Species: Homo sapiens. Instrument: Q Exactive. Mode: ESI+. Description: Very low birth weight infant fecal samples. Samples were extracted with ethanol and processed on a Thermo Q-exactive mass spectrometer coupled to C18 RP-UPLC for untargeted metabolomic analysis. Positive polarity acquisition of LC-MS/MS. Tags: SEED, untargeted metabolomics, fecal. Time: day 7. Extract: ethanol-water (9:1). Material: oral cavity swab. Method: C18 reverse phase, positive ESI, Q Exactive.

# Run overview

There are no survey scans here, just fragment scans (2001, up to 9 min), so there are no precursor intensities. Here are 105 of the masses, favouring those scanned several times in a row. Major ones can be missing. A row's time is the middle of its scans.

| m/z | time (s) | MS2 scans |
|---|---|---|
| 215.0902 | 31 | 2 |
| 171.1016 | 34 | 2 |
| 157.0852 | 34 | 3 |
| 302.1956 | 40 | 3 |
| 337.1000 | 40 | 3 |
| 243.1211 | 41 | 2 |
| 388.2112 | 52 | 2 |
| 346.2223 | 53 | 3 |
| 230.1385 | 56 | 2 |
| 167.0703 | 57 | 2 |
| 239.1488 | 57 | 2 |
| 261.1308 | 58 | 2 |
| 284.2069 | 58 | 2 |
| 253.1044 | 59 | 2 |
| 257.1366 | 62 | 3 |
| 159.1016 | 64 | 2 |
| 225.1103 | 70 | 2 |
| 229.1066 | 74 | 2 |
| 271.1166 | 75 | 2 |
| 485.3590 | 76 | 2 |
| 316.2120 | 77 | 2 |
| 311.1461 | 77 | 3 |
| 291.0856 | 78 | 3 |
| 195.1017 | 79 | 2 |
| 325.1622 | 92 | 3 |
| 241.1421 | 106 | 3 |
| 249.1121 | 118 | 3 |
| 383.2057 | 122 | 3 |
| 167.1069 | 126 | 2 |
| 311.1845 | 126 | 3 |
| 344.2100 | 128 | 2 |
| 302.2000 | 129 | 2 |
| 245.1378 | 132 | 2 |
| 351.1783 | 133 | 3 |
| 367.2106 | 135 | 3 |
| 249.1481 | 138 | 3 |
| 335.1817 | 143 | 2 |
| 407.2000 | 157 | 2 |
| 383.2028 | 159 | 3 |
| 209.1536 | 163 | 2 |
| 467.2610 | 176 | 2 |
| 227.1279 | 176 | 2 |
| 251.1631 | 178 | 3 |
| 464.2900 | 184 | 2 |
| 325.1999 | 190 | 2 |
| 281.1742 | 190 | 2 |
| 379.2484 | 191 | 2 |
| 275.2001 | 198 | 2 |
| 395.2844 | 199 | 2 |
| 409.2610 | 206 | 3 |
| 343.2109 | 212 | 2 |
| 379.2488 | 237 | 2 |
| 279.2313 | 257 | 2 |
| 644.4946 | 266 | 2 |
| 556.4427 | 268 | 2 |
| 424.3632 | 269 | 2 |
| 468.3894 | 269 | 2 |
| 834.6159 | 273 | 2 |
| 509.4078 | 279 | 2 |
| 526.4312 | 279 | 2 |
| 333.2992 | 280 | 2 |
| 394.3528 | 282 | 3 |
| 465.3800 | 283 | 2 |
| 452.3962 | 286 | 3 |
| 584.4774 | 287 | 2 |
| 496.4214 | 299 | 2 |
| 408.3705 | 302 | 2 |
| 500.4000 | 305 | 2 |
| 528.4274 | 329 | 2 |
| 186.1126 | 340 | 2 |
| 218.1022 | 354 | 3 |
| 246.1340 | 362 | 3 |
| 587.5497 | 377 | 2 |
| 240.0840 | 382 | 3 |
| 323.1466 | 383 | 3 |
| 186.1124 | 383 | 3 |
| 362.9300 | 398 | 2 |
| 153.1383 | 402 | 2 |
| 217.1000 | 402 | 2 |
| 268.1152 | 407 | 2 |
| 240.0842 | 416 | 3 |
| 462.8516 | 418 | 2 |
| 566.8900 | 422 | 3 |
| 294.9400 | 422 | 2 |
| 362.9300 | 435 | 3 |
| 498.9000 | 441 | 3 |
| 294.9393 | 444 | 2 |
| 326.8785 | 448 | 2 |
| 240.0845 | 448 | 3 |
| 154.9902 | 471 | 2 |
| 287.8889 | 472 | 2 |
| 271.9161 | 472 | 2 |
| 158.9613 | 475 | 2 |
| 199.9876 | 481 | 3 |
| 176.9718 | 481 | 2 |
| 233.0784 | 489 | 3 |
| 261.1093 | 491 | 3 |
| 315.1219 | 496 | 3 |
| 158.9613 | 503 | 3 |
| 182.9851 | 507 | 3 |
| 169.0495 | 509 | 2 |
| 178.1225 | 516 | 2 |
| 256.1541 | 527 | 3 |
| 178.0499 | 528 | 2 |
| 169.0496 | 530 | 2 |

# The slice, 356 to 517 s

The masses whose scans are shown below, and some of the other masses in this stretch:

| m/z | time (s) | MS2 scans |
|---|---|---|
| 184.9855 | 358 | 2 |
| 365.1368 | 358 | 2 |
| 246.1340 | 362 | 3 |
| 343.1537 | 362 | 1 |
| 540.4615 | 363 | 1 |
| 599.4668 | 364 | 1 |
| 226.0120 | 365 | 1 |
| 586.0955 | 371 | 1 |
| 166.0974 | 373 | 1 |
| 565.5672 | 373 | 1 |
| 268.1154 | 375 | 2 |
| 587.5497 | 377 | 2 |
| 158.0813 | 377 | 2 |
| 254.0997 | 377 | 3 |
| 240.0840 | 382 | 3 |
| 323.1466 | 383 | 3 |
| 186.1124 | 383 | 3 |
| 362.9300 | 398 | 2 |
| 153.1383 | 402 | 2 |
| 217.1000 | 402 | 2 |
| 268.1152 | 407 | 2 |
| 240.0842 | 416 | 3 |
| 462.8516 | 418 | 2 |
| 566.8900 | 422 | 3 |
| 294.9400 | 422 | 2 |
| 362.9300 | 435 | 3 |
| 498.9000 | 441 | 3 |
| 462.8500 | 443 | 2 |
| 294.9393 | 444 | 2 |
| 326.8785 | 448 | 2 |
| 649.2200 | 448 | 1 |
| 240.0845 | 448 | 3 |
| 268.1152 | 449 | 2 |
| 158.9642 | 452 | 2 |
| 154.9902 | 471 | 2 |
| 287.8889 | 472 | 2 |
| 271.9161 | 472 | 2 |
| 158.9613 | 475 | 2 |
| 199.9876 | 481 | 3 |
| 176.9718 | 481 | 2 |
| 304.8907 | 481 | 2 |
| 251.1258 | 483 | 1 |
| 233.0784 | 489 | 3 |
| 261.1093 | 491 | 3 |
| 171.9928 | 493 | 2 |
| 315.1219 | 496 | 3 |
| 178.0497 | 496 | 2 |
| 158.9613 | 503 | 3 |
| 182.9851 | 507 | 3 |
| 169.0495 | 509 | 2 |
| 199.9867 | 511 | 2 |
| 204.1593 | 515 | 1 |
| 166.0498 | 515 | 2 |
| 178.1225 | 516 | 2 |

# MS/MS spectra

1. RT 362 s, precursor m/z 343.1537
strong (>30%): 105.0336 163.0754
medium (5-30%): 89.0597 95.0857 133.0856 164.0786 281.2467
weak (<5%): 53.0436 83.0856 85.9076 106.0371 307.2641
[M+H]+ of C20H22O5; best candidate, uncertain: Di(propylene glycol) dibenzoate, CC(COCC(C)OC(=O)c1ccccc1)OC(=O)c1ccccc1. Confidence 0.59. Class: Benzene and substituted derivatives.
Peaks:
  95.0857: C7H11+
  105.0336: C7H5O+
  163.0754: C10H11O2+
Ranked candidates for C20H22O5 [M+H]+:
  Di(propylene glycol) dibenzoate, CC(COCC(C)OC(=O)c1ccccc1)OC(=O)c1ccccc1 (0.59)
  2-(2-benzoyloxypropoxy)propyl benzoate, CC(COC(=O)c1ccccc1)OCC(C)OC(=O)c1ccccc1 (0.11)
  3-(3-benzoyloxypropoxy)propyl benzoate, O=C(OCCCOCCCOC(=O)c1ccccc1)c1ccccc1 (0.10)
  2-(1-benzoyloxypropan-2-yloxy)propyl benzoate, CC(COC(=O)c1ccccc1)OC(C)COC(=O)c1ccccc1 (0.09)
  none of these (0.11)

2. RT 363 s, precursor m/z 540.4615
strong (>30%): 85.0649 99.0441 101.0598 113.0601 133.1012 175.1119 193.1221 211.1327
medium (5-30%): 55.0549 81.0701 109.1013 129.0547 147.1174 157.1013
Best ion formula, uncertain: C32H62NO5+. Confidence 0.58.
Peaks:
  55.0549: C4H7+
  81.0701: C6H9+
  85.0649: C5H9O+
  99.0441: C5H7O2+
  101.0598: C5H9O2+
  109.1013: C8H13+
  113.0601: C6H9O2+
  129.0547: C6H9O3+
  147.1174: C11H15+
  157.1013: C12H13+
  175.1119: C12H15O+
  193.1221: C12H17O2+
  211.1327: C12H19O3+

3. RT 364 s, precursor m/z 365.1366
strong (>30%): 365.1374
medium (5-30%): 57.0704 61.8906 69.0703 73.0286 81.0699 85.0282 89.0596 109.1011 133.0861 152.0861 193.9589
[M+Na]+ of C20H22O5; best candidate, uncertain: Di(propylene glycol) dibenzoate, CC(COCC(C)OC(=O)c1ccccc1)OC(=O)c1ccccc1. This ion alone may not settle the call. Confidence 0.57.
Peaks:
  57.0704: C4H9+
  69.0703: C5H9+
  73.0286: C3H5O2+
  81.0699: C6H9+
  85.0282: C4H5O2+
  109.1011: C8H13+
  365.1374: precursor

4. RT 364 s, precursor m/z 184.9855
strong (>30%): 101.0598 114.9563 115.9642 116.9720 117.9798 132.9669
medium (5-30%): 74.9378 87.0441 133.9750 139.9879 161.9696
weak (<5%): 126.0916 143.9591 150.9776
Reads as inorganic or metal-containing ion. Confidence 0.80.

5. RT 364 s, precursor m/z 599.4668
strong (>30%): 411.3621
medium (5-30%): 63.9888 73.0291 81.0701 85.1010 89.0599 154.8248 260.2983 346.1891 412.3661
C38H63O5+; most likely C38H62O5 as [M+H]+. No structure assigned. Confidence 0.77. Class: Steroids and steroid derivatives.
Peaks:
  73.0291: C3H5O2+
  81.0701: C6H9+
  85.1010: C6H13+
  411.3621: C29H47O+
Ranked candidates for C38H62O5 [M+H]+:
  CCC(CCC(C)C1CCC2C3C(=O)C=C4CC(OC(=O)CCCCCCCC(=O)O)CCC4(C)C3CCC12C)C(C)C (in silico) (0.13)
  CCCCCCCCCCCCC=CC12C(=O)OC3(C)OC4(C)OC(=O)C(=CC1CCCCCCCCCCCC)C4C32 (0.06)
  none of these (0.81)

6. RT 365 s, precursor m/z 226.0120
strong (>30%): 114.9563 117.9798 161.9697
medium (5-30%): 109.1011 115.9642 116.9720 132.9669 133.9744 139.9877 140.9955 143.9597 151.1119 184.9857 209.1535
Reads as inorganic or metal-containing ion. Confidence 0.80.

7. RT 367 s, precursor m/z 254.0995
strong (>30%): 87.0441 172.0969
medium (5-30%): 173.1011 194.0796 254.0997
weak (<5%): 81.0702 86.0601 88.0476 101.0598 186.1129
[M+Na]+ of C10H17NO5; best candidate, uncertain: 2-[acetyl(2-acetyloxyethyl)amino]ethyl acetate, CC(=O)OCCN(CCOC(C)=O)C(C)=O. Confidence 0.65. Class: Carboxylic acids and derivatives.
Peaks:
  87.0441: C4H7O2+
  172.0969: C8H14NO3+ (loss of C2H3NaO2)
  194.0796: C8H13NNaO3+ (loss of C2H4O2)
  254.0997: precursor
Ranked candidates for C10H17NO5 [M+Na]+:
  2-[acetyl(2-acetyloxyethyl)amino]ethyl acetate, CC(=O)OCCN(CCOC(C)=O)C(C)=O (0.65)
  none of these (0.35)

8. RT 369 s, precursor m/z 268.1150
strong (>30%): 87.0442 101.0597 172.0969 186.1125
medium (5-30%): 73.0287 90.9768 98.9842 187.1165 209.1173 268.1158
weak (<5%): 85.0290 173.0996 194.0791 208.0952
C11H19NNaO5+; most likely C11H19NO5 as [M+Na]+. No structure assigned. Confidence 0.85. Class: Carboxylic acids and derivatives. This ion alone may not settle the call.
Peaks:
  73.0287: C3H5O2+
  87.0442: C4H7O2+
  101.0597: C5H9O2+
  172.0969: C8H14NO3+ (loss of C3H5NaO2)
  186.1125: C9H16NO3+ (loss of C2H3NaO2)
  268.1158: precursor

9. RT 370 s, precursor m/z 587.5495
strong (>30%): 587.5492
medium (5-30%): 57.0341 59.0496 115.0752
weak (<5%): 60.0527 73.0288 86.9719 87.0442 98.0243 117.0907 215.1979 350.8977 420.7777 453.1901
[M+Na]+ of C36H72N2O2; probably N-[2-(hexadecanoylamino)ethyl]octadecanamide, CCCCCCCCCCCCCCCCCC(=O)NCCNC(=O)CCCCCCCCCCCCCCC or a near isomer. This ion alone may not settle the call. Confidence 0.73.
Peaks:
  57.0341: C3H5O+
  59.0496: C3H7O+
  73.0288: C3H5O2+
  87.0442: C4H7O2+
  98.0243: C4H4NO2+
  115.0752: C6H11O2+
  117.0907: C6H13O2+
  587.5492: precursor

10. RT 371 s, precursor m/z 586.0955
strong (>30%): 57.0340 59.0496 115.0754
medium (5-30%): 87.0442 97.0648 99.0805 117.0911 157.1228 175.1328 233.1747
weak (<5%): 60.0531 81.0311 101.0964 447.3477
By mass alone: 157.1228 C9H17O2+, 87.0442 C4H7O2+, 59.0496 C3H7O+, 57.0340 C3H5O+. No formula scored well. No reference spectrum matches.

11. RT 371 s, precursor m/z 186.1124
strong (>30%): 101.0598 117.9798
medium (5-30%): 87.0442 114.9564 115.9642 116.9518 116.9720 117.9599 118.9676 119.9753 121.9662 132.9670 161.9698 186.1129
Best ion formula, uncertain: C9H16NO3+.

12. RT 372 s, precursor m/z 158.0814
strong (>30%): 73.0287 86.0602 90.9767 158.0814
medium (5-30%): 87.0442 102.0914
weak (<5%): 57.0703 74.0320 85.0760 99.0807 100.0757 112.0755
Best ion formula, uncertain: C7H12NO3+. Confidence 0.81.
Peaks:
  57.0703: C4H9+
  73.0287: C3H5O2+ (loss of C4H7NO)
  86.0602: C4H8NO+ (loss of C3H4O2)
  87.0442: C4H7O2+ (loss of C3H5NO)
  100.0757: C5H10NO+ (loss of C2H2O2)
  102.0914: C5H12NO+ (loss of C2O2)
  112.0755: C6H10NO+ (loss of CH2O2)
  158.0814: precursor

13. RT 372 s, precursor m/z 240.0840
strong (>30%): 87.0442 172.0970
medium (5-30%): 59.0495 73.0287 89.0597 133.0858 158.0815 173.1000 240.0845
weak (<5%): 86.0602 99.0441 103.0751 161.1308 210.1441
C9H15NNaO5+; most likely C9H15NO5 as [M+Na]+. No structure assigned. This ion alone may not settle the call. Confidence 0.75.
Peaks:
  59.0495: C3H7O+
  73.0287: C3H5O2+
  87.0442: C4H7O2+
  89.0597: C4H9O2+
  103.0751: C5H11O2+
  158.0815: C7H12NO3+ (loss of C2H3NaO2)
  172.0970: C8H14NO3+ (loss of CHNaO2)
  240.0845: precursor

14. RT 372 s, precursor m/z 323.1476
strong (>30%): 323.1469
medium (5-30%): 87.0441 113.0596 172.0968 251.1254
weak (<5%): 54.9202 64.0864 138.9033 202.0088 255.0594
Best ion formula, uncertain: C15H24NaO6+. A better scan would help confirm this.

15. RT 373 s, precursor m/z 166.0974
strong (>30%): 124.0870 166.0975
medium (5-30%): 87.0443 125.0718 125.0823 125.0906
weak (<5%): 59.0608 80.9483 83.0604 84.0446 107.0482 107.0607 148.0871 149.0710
C8H12N3O+; most likely C8H11N3O as [M+H]+. No structure assigned. Confidence 0.88.
Peaks:
  124.0870: C6H10N3+ (loss of C2H2O)
  125.0718: C6H9N2O+ (loss of C2H3N)
  148.0871: C8H10N3+ (loss of H2O)
  166.0975: precursor
Ranked candidates for C8H11N3O [M+H]+:
  N-(2,5-dimethylpyrimidin-4-yl)acetamide, CC(=O)Nc1nc(C)ncc1C (in silico) (0.09)
  CC(=O)Nc1cnc(C)nc1C (in silico) (0.04)
  CC(=O)Nc1nc(C)cnc1C (in silico) (0.04)
  none of these (0.83)

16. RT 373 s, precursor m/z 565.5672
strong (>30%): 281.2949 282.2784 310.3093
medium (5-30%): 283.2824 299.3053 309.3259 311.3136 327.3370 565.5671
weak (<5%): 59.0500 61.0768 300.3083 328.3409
Appears at about the same time as scan 9, and the two masses fit one molecule, C36H72N2O2, as [M+Na]+ there and [M+H]+ here. [M+H]+ of C36H72N2O2; probably N-[2-(hexadecanoylamino)ethyl]octadecanamide, CCCCCCCCCCCCCCCCCC(=O)NCCNC(=O)CCCCCCCCCCCCCCC or a near isomer. Confidence 0.73. Class: Fatty Acyls.
Peaks:
  281.2949: C18H37N2+
  282.2784: C18H36NO+
  299.3053: C18H39N2O+
  309.3259: C20H41N2+
  310.3093: C20H40NO+
  327.3370: C20H43N2O+
  565.5671: precursor

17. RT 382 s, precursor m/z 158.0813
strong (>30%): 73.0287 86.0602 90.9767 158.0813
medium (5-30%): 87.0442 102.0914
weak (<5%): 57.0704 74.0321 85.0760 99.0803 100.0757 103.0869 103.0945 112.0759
Best ion formula, uncertain: C7H12NO3+. Confidence 0.81.
Peaks:
  57.0704: C4H9+
  73.0287: C3H5O2+ (loss of C4H7NO)
  86.0602: C4H8NO+ (loss of C3H4O2)
  87.0442: C4H7O2+ (loss of C3H5NO)
  102.0914: C5H12NO+ (loss of C2O2)
  112.0759: C6H10NO+ (loss of CH2O2)
  158.0813: precursor

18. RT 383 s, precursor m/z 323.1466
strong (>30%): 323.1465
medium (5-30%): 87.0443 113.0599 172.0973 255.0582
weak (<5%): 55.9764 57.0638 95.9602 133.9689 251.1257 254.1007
Best ion formula, uncertain: C15H24NaO6+. A better scan would help confirm this.

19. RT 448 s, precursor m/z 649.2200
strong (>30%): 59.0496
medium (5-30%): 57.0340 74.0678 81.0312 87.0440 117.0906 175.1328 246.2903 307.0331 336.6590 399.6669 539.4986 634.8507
By mass alone: 87.0440 C4H7O2+, 59.0496 C3H7O+, 57.0340 C3H5O+. No formula scored well. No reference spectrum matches.

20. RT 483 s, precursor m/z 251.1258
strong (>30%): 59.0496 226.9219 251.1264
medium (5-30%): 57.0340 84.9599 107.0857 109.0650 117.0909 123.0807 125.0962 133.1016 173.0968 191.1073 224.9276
The ion is C12H20NaO4+. This ion alone may not settle the call. Confidence 0.91.
Peaks:
  57.0340: C3H5O+
  59.0496: C3H7O+
  107.0857: C8H11+
  109.0650: C7H9O+
  117.0909: C6H13O2+
  173.0968: C12H13O+
  191.1073: C12H15O2+
  251.1264: precursor

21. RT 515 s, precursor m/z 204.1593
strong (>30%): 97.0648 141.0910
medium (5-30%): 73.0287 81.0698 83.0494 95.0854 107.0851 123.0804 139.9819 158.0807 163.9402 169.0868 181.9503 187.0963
C10H22NO3+; most likely C10H18O3 as [M+NH4]+. No structure assigned. Confidence 0.95.
Peaks:
  73.0287: C3H5O2+
  81.0698: C6H9+
  83.0494: C5H7O+
  95.0854: C7H11+
  97.0648: C6H9O+
  107.0851: C8H11+
  141.0910: C8H13O2+

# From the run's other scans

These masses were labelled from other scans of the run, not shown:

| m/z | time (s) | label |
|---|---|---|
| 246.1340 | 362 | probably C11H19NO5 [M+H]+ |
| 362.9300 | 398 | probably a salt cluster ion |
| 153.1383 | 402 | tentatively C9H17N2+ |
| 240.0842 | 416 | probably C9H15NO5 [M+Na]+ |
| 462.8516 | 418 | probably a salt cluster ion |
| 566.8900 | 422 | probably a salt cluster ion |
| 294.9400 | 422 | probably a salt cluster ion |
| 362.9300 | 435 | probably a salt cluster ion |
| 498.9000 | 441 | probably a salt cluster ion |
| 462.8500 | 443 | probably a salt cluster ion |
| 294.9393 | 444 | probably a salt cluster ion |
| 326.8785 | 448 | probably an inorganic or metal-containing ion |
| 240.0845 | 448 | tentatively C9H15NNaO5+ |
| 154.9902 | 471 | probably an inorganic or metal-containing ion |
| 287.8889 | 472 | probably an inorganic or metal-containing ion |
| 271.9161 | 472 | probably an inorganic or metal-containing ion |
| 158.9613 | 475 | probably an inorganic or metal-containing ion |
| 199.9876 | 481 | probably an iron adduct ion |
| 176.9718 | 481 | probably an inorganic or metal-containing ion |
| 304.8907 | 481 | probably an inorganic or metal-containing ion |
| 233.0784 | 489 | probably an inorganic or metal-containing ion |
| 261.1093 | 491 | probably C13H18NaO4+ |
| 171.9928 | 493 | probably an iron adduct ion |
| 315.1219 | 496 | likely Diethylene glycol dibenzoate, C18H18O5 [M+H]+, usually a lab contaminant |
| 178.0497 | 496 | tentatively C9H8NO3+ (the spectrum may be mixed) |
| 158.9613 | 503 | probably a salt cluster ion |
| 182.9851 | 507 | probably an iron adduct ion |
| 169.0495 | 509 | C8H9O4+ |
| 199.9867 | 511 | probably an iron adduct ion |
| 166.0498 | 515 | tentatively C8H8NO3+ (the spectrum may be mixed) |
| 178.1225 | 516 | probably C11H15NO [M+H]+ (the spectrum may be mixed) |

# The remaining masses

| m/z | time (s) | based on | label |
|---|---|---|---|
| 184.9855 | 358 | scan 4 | probably an inorganic or metal-containing ion |
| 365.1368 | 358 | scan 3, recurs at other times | tentatively Di(propylene glycol) dibenzoate, C20H22O5 [M+Na]+, usually a lab contaminant (perhaps background, or a peak's tail) |
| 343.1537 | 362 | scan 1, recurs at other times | tentatively Di(propylene glycol) dibenzoate, C20H22O5 [M+H]+, usually a lab contaminant (perhaps background, or a peak's tail) |
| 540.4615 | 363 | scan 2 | tentatively C32H62NO5+ |
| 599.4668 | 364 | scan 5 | probably C38H62O5 [M+H]+ |
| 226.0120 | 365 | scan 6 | probably an inorganic or metal-containing ion |
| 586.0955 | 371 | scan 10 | unlabelled |
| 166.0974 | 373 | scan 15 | probably C8H11N3O [M+H]+ |
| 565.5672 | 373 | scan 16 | likely N-[2-(hexadecanoylamino)ethyl]octadecanamide or an isomer, C36H72N2O2 [M+H]+, usually a lab contaminant |
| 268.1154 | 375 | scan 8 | probably C11H19NO5 [M+Na]+ |
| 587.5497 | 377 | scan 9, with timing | probably [M+Na]+ of the molecule that gives 565.5672 (likely N-[2-(hexadecanoylamino)ethyl]octadecanamide or an isomer), usually a lab contaminant |
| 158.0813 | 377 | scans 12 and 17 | tentatively C7H12NO3+ |
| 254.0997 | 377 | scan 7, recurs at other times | tentatively 2-[acetyl(2-acetyloxyethyl)amino]ethyl acetate, C10H17NO5 [M+Na]+, usually a lab contaminant (perhaps background, or a peak's tail) |
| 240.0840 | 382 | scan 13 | probably C9H15NO5 [M+Na]+ |
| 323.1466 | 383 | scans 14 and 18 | tentatively C15H24NaO6+ |
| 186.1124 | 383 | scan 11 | tentatively C9H16NO3+ |
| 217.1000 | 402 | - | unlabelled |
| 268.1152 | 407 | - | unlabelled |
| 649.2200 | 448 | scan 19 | unlabelled |
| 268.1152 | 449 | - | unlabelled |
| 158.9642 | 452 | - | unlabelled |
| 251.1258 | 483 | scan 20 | probably C12H20NaO4+ |
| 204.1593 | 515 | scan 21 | probably C10H18O3 [M+NH4]+ |

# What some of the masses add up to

- At 373 s, 2 masses probably come from one molecule, likely N-[2-(hexadecanoylamino)ethyl]octadecanamide or an isomer (C36H72N2O2), usually a lab contaminant: 565.5672 [M+H]+ and 587.5497 [M+Na]+.